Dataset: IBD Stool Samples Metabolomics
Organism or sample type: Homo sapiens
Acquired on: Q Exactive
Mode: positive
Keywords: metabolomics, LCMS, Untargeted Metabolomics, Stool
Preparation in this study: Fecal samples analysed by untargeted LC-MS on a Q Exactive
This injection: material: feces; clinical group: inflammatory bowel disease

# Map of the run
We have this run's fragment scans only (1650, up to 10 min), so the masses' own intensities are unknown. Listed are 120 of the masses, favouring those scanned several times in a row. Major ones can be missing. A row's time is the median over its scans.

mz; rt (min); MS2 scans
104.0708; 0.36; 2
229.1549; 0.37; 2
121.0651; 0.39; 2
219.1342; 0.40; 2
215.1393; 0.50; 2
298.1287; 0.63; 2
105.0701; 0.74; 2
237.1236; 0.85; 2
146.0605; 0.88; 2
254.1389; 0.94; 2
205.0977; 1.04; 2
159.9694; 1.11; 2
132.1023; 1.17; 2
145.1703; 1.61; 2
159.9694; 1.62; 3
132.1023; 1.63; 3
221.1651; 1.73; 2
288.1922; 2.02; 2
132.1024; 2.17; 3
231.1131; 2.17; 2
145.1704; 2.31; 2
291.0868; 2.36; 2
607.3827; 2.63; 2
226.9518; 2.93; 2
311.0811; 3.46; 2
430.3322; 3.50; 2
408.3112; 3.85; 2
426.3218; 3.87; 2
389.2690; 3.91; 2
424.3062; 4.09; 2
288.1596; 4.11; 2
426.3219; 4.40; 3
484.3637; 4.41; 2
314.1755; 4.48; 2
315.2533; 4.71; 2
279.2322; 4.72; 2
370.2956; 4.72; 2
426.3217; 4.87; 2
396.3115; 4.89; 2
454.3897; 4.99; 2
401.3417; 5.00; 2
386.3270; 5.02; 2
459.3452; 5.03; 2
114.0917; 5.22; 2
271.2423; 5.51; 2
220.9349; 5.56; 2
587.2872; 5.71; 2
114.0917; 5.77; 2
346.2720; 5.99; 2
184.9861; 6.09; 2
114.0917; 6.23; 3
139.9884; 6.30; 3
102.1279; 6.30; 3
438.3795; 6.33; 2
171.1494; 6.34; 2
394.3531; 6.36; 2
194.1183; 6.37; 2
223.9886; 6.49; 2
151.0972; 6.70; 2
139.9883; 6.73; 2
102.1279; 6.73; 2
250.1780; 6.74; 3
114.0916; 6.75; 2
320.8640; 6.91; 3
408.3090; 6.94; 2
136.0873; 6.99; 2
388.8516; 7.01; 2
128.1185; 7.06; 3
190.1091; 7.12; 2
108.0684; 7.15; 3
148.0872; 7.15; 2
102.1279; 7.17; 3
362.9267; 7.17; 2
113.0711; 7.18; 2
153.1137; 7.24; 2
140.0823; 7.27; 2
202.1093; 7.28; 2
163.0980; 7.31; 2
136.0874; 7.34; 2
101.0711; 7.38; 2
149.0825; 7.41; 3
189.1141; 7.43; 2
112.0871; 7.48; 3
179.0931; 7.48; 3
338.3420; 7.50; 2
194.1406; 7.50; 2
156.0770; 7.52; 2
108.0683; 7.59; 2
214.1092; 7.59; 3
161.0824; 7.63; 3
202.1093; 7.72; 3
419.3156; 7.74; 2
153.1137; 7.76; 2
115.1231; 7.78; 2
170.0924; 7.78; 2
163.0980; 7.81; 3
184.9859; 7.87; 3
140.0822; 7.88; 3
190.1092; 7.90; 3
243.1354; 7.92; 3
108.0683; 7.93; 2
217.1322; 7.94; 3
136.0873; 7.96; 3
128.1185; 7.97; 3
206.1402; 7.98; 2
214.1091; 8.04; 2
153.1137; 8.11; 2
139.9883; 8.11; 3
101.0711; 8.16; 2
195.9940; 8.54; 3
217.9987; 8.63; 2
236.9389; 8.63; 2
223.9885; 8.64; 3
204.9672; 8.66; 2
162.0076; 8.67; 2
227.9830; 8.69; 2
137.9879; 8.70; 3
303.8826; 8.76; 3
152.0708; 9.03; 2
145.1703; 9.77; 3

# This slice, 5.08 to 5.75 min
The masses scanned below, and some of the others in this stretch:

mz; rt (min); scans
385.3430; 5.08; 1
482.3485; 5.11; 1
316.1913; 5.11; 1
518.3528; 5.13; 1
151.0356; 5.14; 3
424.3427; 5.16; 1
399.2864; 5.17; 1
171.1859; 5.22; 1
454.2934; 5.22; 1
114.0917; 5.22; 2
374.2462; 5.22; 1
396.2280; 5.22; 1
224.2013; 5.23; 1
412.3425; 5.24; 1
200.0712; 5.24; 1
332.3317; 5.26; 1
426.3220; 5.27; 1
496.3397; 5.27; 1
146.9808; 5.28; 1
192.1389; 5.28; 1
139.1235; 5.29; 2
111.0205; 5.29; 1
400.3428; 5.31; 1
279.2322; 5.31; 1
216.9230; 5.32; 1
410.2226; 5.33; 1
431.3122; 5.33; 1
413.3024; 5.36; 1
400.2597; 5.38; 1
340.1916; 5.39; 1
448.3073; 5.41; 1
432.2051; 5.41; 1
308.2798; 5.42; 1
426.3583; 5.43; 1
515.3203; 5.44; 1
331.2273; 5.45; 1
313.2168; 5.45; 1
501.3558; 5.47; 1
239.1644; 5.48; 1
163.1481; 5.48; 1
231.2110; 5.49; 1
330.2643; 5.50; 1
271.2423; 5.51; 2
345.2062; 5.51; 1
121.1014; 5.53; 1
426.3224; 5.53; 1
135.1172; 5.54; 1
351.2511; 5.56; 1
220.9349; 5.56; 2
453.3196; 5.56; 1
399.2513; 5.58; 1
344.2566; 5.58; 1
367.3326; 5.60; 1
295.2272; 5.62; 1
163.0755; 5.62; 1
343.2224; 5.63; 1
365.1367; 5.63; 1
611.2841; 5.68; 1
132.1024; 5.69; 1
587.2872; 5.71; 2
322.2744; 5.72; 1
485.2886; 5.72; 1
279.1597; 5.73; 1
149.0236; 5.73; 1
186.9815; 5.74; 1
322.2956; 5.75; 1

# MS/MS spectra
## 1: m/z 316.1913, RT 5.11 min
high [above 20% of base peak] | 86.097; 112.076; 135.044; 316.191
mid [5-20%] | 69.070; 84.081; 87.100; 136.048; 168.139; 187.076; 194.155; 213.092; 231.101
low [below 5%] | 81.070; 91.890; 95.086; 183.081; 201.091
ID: [M+H]+ of C19H25NO3. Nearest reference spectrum piperettine, O=C(CCCCC=Cc1ccc2c(c1)OCO2)N1CCCCC1; the fit is partial, so an isomer is as likely. Class: Benzodioxoles.
Annotated peaks: 81.070 = C6H9+; 84.081 = C5H10N+; 86.097 = C5H12N+; 112.076 = C6H10NO+; 135.044 = C8H7O2+ (C11H19NO lost); 187.076 = C12H11O2+ (C7H15NO lost); 194.155 = C12H20NO+ (C7H6O2 lost); 213.092 = C14H13O2+ (C5H13NO lost); 231.101 = C14H15O3+ (C5H11N lost); 316.191 = C19H26NO3+ (precursor)

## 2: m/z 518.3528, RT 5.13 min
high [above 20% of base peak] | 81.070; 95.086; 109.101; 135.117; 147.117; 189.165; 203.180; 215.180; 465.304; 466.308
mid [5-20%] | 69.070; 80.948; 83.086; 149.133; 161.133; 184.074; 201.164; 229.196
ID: Best ion formula, uncertain: C27H52NO6S+. Estimated probability 0.69. Likely class: Steroids and steroid derivatives.
Structure candidates for C27H48O6S [M+NH4]+, most likely first: 0.11 CC(CCCC(C)C1CCC2C3C(O)CC4CC(O)CCC4(C)C3CCC12C)COS(=O)(=O)O (in silico); 0.89 something else
Annotated peaks: 69.070 = C5H9+; 81.070 = C6H9+; 83.086 = C6H11+; 95.086 = C7H11+; 109.101 = C8H13+; 135.117 = C10H15+; 147.117 = C11H15+; 149.133 = C11H17+; 161.133 = C12H17+; 189.165 = C14H21+; 201.164 = C15H21+; 203.180 = C15H23+; 215.180 = C16H23+; 229.196 = C17H25+; 465.304 = C27H45O4S+ (2 H2O + NH3 lost)

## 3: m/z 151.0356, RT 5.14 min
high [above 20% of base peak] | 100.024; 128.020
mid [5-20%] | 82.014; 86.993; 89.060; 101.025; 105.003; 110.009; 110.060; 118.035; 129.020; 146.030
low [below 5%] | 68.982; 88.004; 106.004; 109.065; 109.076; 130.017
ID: Likely magnesium adduct ion: MgC5H7N2O2+. Estimated probability 0.79.

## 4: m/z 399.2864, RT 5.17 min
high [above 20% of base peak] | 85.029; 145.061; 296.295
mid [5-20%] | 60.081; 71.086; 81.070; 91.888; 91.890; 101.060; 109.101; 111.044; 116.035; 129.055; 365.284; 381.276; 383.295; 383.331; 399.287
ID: Best ion formula, uncertain: C21H39N2O5+. This ion alone may not settle the call. Estimated probability 0.59.
Annotated peaks: 60.081 = C3H10N+; 71.086 = C5H11+; 81.070 = C6H9+; 85.029 = C4H5O2+; 101.060 = C5H9O2+; 109.101 = C8H13+; 111.044 = C6H7O2+; 116.035 = C4H6NO3+; 129.055 = C6H9O3+; 145.061 = C5H9N2O3+; 296.295 = C19H38NO+ (C2HNO4 lost); 381.276 = C21H37N2O4+ (H2O lost); 399.287 = C21H39N2O5+ (precursor)

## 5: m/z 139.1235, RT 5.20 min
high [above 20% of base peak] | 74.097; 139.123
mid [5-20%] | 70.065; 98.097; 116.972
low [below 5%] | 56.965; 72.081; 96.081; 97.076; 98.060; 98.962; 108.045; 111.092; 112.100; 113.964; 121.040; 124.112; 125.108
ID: Best ion formula, uncertain: C8H15N2+. This spectrum alone may not be enough to confirm it. Estimated probability 0.73.
Annotated peaks: 70.065 = C4H8N+ (C4H7N lost); 72.081 = C4H10N+ (C4H5N lost); 74.097 = C4H12N+ (C4H3N lost); 96.081 = C6H10N+ (C2H5N lost); 97.076 = C5H9N2+ (C3H6 lost); 98.097 = C6H12N+ (C2H3N lost); 111.092 = C6H11N2+ (C2H4 lost); 125.108 = C7H13N2+ (CH2 lost); 139.123 = C8H15N2+ (precursor)

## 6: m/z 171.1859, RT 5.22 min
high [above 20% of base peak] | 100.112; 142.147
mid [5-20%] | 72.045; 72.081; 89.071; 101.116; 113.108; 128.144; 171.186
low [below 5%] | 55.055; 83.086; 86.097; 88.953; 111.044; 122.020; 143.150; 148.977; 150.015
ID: C10H23N2+; most likely C10H22N2 as [M+H]+. No structure assigned. Estimated probability 0.88.
Structure candidates for C10H22N2 [M+H]+, most likely first: 0.17 N,N,N',N'-tetraethylethene-1,2-diamine, CCN(C=CN(CC)CC)CC; 0.83 something else
Annotated peaks: 72.081 = C4H10N+ (C6H13N lost); 86.097 = C5H12N+ (C5H11N lost); 100.112 = C6H14N+ (C4H9N lost); 113.108 = C6H13N2+ (C4H10 lost); 128.144 = C8H18N+ (C2H5N lost); 171.186 = C10H23N2+ (precursor)

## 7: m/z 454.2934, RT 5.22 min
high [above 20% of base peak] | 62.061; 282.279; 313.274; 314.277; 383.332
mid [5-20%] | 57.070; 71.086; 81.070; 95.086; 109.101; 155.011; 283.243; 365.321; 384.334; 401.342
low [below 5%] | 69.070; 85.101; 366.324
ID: lysophosphatidylethanolamine; LPE 16:0; C21H44NO7P; [M+H]+.
Annotated peaks: 57.070 = C4H9+; 62.061 = C2H8NO+; 69.070 = C5H9+; 71.086 = C5H11+; 81.070 = C6H9+; 85.101 = C6H13+; 95.086 = C7H11+; 109.101 = C8H13+; 155.011 = C3H8O5P+; 282.279 = C18H36NO+ (C3H9O6P lost); 313.274 = C19H37O3+ (C2H8NO4P lost)

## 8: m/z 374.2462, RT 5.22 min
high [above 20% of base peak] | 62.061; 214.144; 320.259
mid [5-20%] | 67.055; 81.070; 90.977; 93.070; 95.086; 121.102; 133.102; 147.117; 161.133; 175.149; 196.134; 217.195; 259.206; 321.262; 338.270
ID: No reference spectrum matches. No formula scored well. Precursor loses HCl to 338.270. Small ions: 161.133 C12H17+, 147.117 C11H15+, 133.102 C10H13+, 121.102 C9H13+, 95.086 C7H11+, 93.070 C7H9+, 81.070 C6H9+, 67.055 C5H7+, 62.061 C2H8NO+.

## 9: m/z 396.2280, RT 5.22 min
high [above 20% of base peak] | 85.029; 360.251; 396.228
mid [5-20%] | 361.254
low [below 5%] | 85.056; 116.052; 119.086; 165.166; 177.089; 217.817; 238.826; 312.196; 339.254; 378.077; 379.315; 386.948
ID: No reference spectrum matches. No formula scored well. Precursor loses HCl to 360.251. Small ions: 85.029 C4H5O2+.

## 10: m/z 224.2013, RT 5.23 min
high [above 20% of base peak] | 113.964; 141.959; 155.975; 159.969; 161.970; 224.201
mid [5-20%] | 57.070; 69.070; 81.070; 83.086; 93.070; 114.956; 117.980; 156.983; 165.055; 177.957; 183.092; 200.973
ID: Ion formula C14H26NO+; adduct and structure open. Much of the strong signal is not assigned to this ion.

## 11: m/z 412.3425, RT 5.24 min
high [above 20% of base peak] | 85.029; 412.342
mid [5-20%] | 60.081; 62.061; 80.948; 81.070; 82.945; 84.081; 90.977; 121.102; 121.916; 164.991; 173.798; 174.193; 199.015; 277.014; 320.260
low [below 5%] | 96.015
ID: Best ion formula, uncertain: C24H46NO4+. Estimated probability 0.84. Likely class: Fatty Acyls.
Annotated peaks: 60.081 = C3H10N+; 62.061 = C2H8NO+; 81.070 = C6H9+; 84.081 = C5H10N+; 85.029 = C4H5O2+; 121.102 = C9H13+; 412.342 = C24H46NO4+ (precursor)

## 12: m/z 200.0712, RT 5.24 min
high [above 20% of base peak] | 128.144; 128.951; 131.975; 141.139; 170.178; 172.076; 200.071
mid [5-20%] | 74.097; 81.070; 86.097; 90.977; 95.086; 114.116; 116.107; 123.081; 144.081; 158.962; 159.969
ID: Best ion formula, uncertain: C12H10NO2+. This spectrum alone may not be enough to confirm it. Much of the strong signal is not assigned to this ion.

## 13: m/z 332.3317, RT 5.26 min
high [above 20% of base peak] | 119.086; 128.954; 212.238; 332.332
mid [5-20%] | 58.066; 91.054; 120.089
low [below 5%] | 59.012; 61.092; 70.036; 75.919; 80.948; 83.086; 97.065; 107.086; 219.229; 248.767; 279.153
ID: Best ion formula, uncertain: C23H42N+. This scan alone may not settle the call. Estimated probability 0.89.
Annotated peaks: 58.066 = C3H8N+; 91.054 = C7H7+; 107.086 = C8H11+; 119.086 = C9H11+; 212.238 = C14H30N+ (C9H12 lost); 332.332 = C23H42N+ (precursor)

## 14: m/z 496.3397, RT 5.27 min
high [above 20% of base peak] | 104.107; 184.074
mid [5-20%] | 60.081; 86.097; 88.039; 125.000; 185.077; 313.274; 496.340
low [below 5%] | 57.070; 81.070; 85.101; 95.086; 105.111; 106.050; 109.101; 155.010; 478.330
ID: lysophosphatidylcholine; LPC 16:0; C24H50NO7P; [M+H]+.
Annotated peaks: 60.081 = C3H10N+; 86.097 = C5H12N+; 88.039 = C3H6NO2+; 104.107 = C5H14NO+; 106.050 = C3H8NO3+; 125.000 = C2H6O4P+; 184.074 = C5H15NO4P+; 313.274 = C19H37O3+ (C5H14NO4P lost); 496.340 = C24H51NO7P+ (precursor)

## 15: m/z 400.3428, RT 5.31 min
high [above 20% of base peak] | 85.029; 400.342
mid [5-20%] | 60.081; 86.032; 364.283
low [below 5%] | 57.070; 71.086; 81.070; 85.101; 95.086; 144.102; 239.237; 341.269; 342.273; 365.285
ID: Ion formula C23H46NO4+; adduct and structure open. Estimated probability 1.00. Likely class: Fatty Acyls.
Annotated peaks: 60.081 = C3H10N+; 85.029 = C4H5O2+; 341.269 = C20H37O4+ (C3H9N lost); 400.342 = C23H46NO4+ (precursor)

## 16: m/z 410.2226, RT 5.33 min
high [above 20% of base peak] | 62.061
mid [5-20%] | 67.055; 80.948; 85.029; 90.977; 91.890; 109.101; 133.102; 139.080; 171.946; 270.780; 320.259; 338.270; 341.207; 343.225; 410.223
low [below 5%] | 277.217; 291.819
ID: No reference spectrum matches. No formula scored well. Small ions: 133.102 C10H13+, 109.101 C8H13+, 85.029 C4H5O2+, 67.055 C5H7+, 62.061 C2H8NO+.

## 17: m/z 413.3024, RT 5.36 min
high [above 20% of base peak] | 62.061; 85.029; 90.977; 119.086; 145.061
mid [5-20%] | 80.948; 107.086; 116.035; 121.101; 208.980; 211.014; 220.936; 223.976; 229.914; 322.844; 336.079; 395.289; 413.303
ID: Best ion formula, uncertain: C22H41N2O5+. This ion alone may not settle the call. Estimated probability 0.51.
Annotated peaks: 62.061 = C2H8NO+; 85.029 = C4H5O2+; 107.086 = C8H11+; 116.035 = C4H6NO3+; 119.086 = C9H11+; 121.101 = C9H13+; 145.061 = C5H9N2O3+; 413.303 = C22H41N2O5+ (precursor)

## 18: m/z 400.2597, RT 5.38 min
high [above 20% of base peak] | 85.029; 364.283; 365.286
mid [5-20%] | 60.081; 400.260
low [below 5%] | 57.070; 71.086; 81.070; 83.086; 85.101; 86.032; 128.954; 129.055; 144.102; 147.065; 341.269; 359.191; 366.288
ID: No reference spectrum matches. No formula scored well. Precursor loses HCl to 364.283. Small ions: 85.029 C4H5O2+, 60.081 C3H10N+. Commonly read as 85.029 (the acylcarnitine marker), though other structures fit.

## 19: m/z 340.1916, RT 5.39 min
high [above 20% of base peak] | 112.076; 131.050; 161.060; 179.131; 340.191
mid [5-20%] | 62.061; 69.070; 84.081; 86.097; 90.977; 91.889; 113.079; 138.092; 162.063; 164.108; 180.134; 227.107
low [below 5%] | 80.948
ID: Ion formula C21H26NO3+; adduct and structure open. Estimated probability 0.99. Likely class: Benzodioxoles.
Annotated peaks: 62.061 = C2H8NO+; 69.070 = C5H9+; 84.081 = C5H10N+; 86.097 = C5H12N+; 112.076 = C6H10NO+; 131.050 = C9H7O+; 138.092 = C8H12NO+; 161.060 = C10H9O2+ (C11H17NO lost); 164.108 = C10H14NO+ (C11H12O2 lost); 179.131 = C11H17NO+•; 227.107 = C15H15O2+ (C6H11NO lost); 340.191 = C21H26NO3+ (precursor)

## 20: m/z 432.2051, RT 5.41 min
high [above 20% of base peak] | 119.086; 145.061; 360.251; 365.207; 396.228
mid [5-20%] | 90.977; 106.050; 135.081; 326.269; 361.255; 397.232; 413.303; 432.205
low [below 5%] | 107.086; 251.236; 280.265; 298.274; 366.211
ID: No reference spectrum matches. No formula scored well. Precursor loses HCl to 396.228. Small ions: 145.061 C5H9N2O3+, 135.081 C9H11O+, 119.086 C9H11+, 106.050 C3H8NO3+.

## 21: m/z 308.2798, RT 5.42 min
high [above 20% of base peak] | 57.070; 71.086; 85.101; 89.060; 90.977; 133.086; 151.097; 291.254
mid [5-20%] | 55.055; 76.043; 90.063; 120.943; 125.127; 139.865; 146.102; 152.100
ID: C16H38NO4+; most likely C16H34O4 as [M+NH4]+. No structure assigned. Estimated probability 0.97. Likely class: Organooxygen compounds.
Structure candidates for C16H34O4 [M+NH4]+, most likely first: 0.49 2-[2-(2-decoxyethoxy)ethoxy]ethanol, CCCCCCCCCCOCCOCCOCCO; 0.14 2-[2-[2-(8-methylnonoxy)ethoxy]ethoxy]ethanol, CC(C)CCCCCCCOCCOCCOCCO; 0.06 2-[2-[2-(3-methylnonoxy)ethoxy]ethoxy]ethanol, CCCCCCC(C)CCOCCOCCOCCO; 0.04 2-[2-[2-(7-methylnonoxy)ethoxy]ethoxy]ethanol, CCC(C)CCCCCCOCCOCCOCCO; 0.27 something else
Annotated peaks: 55.055 = C4H7+; 57.070 = C4H9+; 71.086 = C5H11+; 85.101 = C6H13+; 151.097 = C6H15O4+ (C10H23N lost); 291.254 = C16H35O4+ (NH3 lost)

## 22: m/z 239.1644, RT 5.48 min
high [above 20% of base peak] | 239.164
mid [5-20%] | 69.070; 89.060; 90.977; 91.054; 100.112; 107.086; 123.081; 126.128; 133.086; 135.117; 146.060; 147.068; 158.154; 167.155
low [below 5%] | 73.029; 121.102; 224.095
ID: Best ion formula, uncertain: C14H23O3+.

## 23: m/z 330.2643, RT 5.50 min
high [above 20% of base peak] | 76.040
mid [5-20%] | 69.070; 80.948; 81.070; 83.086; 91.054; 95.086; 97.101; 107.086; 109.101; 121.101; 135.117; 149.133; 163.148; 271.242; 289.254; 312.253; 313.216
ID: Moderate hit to 3-hydroxyhexadecanoyl glycine, CCCCCCCCCCCCCC(O)CC(=O)NCC(=O)O; C18H35NO4 as [M+H]+. The formula is firmer than the structure. Branching and double-bond position are not determined by this spectrum. Belongs to Organic acids and derivatives > Carboxylic acids and derivatives.
Annotated peaks: 69.070 = C5H9+; 76.040 = C2H6NO2+; 81.070 = C6H9+; 83.086 = C6H11+; 95.086 = C7H11+; 97.101 = C7H13+; 107.086 = C8H11+; 109.101 = C8H13+; 121.101 = C9H13+; 135.117 = C10H15+; 149.133 = C11H17+; 163.148 = C12H19+; 312.253 = C18H34NO3+ (H2O lost)

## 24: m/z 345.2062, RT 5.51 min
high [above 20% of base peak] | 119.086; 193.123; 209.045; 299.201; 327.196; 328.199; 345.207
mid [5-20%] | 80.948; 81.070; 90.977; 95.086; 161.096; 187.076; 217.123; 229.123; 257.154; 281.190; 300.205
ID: Likely 11-Nor-9-carboxy-.DELTA.9-THC, CCCCCc1cc(O)c2c(c1)OC(C)(C)C1CCC(C(=O)O)=CC21 or a close isomer (C21H28O4, [M+H]+). Estimated probability 0.80.
Structure candidates for C21H28O4 [M+H]+, most likely first: 0.44 11-Nor-9-carboxy-.DELTA.9-THC, CCCCCc1cc(O)c2c(c1)OC(C)(C)C1CCC(C(=O)O)=CC21; 0.05 C=C(C)C1CCC(C(=O)O)=CC1c1c(O)cc(CCCCC)cc1O; 0.51 something else
Annotated peaks: 81.070 = C6H9+; 95.086 = C7H11+; 119.086 = C9H11+; 161.096 = C11H13O+ (C10H16O3 lost); 187.076 = C12H11O2+ (C9H18O2 lost); 193.123 = C12H17O2+ (C9H12O2 lost); 217.123 = C14H17O2+ (C7H12O2 lost); 229.123 = C15H17O2+ (C6H12O2 lost); 257.154 = C17H21O2+ (C4H8O2 lost); 281.190 = C20H25O+ (CH2O2 + H2O lost); 299.201 = C20H27O2+ (CH2O2 lost); 327.196 = C21H27O3+ (H2O lost); 345.207 = C21H29O4+ (precursor)

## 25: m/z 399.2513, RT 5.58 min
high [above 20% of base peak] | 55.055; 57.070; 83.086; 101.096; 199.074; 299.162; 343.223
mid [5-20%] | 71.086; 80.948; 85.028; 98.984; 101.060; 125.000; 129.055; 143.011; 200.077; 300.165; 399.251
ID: C18H39O7P, seen as [M+H]+; assigned to Tri(butoxyethyl)phosphate, CCCCOCCOP(=O)(OCCOCCCC)OCCOCCCC. Estimated probability 0.95. Likely class: Organic phosphoric acids and derivatives.
Structure candidates for C18H39O7P [M+H]+, most likely first: 0.95 Tri(butoxyethyl)phosphate, CCCCOCCOP(=O)(OCCOCCCC)OCCOCCCC; 0.05 something else
Annotated peaks: 55.055 = C4H7+; 57.070 = C4H9+ (piece *CCCC); 71.086 = C5H11+; 83.086 = C6H11+; 85.028 = C4H5O2+; 98.984 = H4O4P+; 101.060 = C5H9O2+; 101.096 = C6H13O+ (piece *CCOCCCC); 125.000 = C2H6O4P+; 129.055 = C6H9O3+; 143.011 = C2H8O5P+; 199.074 = C6H16O5P+; 299.162 = C12H28O6P+ (piece *OP(=O)(OCCOCCCC)OCCOCCCC); 399.251 = C18H40O7P+ (precursor)

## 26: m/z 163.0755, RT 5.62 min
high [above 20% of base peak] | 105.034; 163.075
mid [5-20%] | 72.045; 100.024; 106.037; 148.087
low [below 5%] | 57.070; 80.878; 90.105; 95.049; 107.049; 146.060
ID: Ion formula C10H11O2+; adduct and structure open. Estimated probability 0.94.
Annotated peaks: 95.049 = C6H7O+ (C4H4O lost); 105.034 = C7H5O+ (C3H6O lost); 163.075 = C10H11O2+ (precursor)

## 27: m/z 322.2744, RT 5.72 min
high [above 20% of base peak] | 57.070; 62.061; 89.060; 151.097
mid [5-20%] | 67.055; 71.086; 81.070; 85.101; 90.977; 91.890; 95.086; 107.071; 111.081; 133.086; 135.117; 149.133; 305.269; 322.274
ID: N-acylethanolamine; NAE 18:3; C20H35NO2; [M+H]+.
Annotated peaks: 57.070 = C4H9+; 62.061 = C2H8NO+; 67.055 = C5H7+; 71.086 = C5H11+; 81.070 = C6H9+; 85.101 = C6H13+; 95.086 = C7H11+; 111.081 = C7H11O+; 135.117 = C10H15+ (C10H21NO2 lost); 149.133 = C11H17+ (C9H19NO2 lost); 322.274 = C20H36NO2+ (precursor)

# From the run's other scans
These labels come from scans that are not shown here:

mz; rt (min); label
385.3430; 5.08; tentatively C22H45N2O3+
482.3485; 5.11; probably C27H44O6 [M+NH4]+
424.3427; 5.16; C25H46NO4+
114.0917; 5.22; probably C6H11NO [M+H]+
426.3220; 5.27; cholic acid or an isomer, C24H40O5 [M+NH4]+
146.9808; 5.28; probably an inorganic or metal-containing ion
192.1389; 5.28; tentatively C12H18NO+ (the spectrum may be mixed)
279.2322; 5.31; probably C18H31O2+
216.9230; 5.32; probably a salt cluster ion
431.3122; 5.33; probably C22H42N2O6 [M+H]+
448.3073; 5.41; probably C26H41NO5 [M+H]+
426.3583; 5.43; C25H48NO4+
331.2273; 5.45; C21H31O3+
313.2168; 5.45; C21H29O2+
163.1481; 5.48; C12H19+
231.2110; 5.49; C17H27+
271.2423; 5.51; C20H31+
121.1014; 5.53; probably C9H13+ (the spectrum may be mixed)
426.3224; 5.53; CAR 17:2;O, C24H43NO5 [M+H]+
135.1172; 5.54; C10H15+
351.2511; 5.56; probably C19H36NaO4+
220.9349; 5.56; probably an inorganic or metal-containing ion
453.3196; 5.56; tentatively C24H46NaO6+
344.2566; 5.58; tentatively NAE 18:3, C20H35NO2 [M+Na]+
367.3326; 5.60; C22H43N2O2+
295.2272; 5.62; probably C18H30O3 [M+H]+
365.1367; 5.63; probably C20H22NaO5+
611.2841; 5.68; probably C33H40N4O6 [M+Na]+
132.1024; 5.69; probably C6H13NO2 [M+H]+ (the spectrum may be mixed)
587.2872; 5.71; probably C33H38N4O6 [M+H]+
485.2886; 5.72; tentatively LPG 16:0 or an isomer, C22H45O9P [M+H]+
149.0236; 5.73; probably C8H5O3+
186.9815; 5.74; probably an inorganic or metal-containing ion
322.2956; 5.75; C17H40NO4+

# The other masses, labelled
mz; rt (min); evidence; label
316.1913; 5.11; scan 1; tentatively piperettine or an isomer, C19H25NO3 [M+H]+
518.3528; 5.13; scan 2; tentatively C27H52NO6S+
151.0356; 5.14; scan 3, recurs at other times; probably a magnesium adduct ion (perhaps background, or a peak's tail)
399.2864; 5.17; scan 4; tentatively C21H39N2O5+
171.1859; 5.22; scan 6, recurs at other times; probably C10H22N2 [M+H]+ (perhaps background, or a peak's tail)
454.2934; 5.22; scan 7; LPE 16:0, C21H44NO7P [M+H]+
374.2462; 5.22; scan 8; no label
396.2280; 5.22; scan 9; no label
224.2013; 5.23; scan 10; probably C14H26NO+ (the spectrum may be mixed)
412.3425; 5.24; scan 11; tentatively C24H46NO4+
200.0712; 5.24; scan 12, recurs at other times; tentatively C12H10NO2+ (the spectrum may be mixed) (perhaps background, or a peak's tail)
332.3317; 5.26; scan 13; tentatively C23H42N+
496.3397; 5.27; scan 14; LPC 16:0, C24H50NO7P [M+H]+
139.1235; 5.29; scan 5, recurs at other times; tentatively C8H15N2+ (perhaps background, or a peak's tail)
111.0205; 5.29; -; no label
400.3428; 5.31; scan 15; C23H46NO4+
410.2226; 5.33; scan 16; no label
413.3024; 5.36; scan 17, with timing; probably [M+H-H2O]+ of the molecule that gives 431.3122 (C22H42N2O6)
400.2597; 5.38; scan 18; no label
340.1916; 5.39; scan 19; C21H26NO3+
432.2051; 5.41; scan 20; no label
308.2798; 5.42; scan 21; probably C16H34O4 [M+NH4]+
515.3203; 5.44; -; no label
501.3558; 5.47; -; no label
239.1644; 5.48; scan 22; tentatively C14H23O3+
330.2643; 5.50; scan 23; tentatively 3-hydroxyhexadecanoyl glycine or an isomer, C18H35NO4 [M+H]+
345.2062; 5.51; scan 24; likely 11-Nor-9-carboxy-.DELTA.9-THC or an isomer, C21H28O4 [M+H]+
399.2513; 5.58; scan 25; Tri(butoxyethyl)phosphate, C18H39O7P [M+H]+, usually a lab contaminant
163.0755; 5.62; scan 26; C10H11O2+
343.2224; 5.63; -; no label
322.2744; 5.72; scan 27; NAE 18:3, C20H35NO2 [M+H]+
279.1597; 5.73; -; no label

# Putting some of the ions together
- At 5.33 min, 2 masses probably come from one molecule, C22H42N2O6: 431.3122 [M+H]+ and 413.3024 [M+H-H2O]+.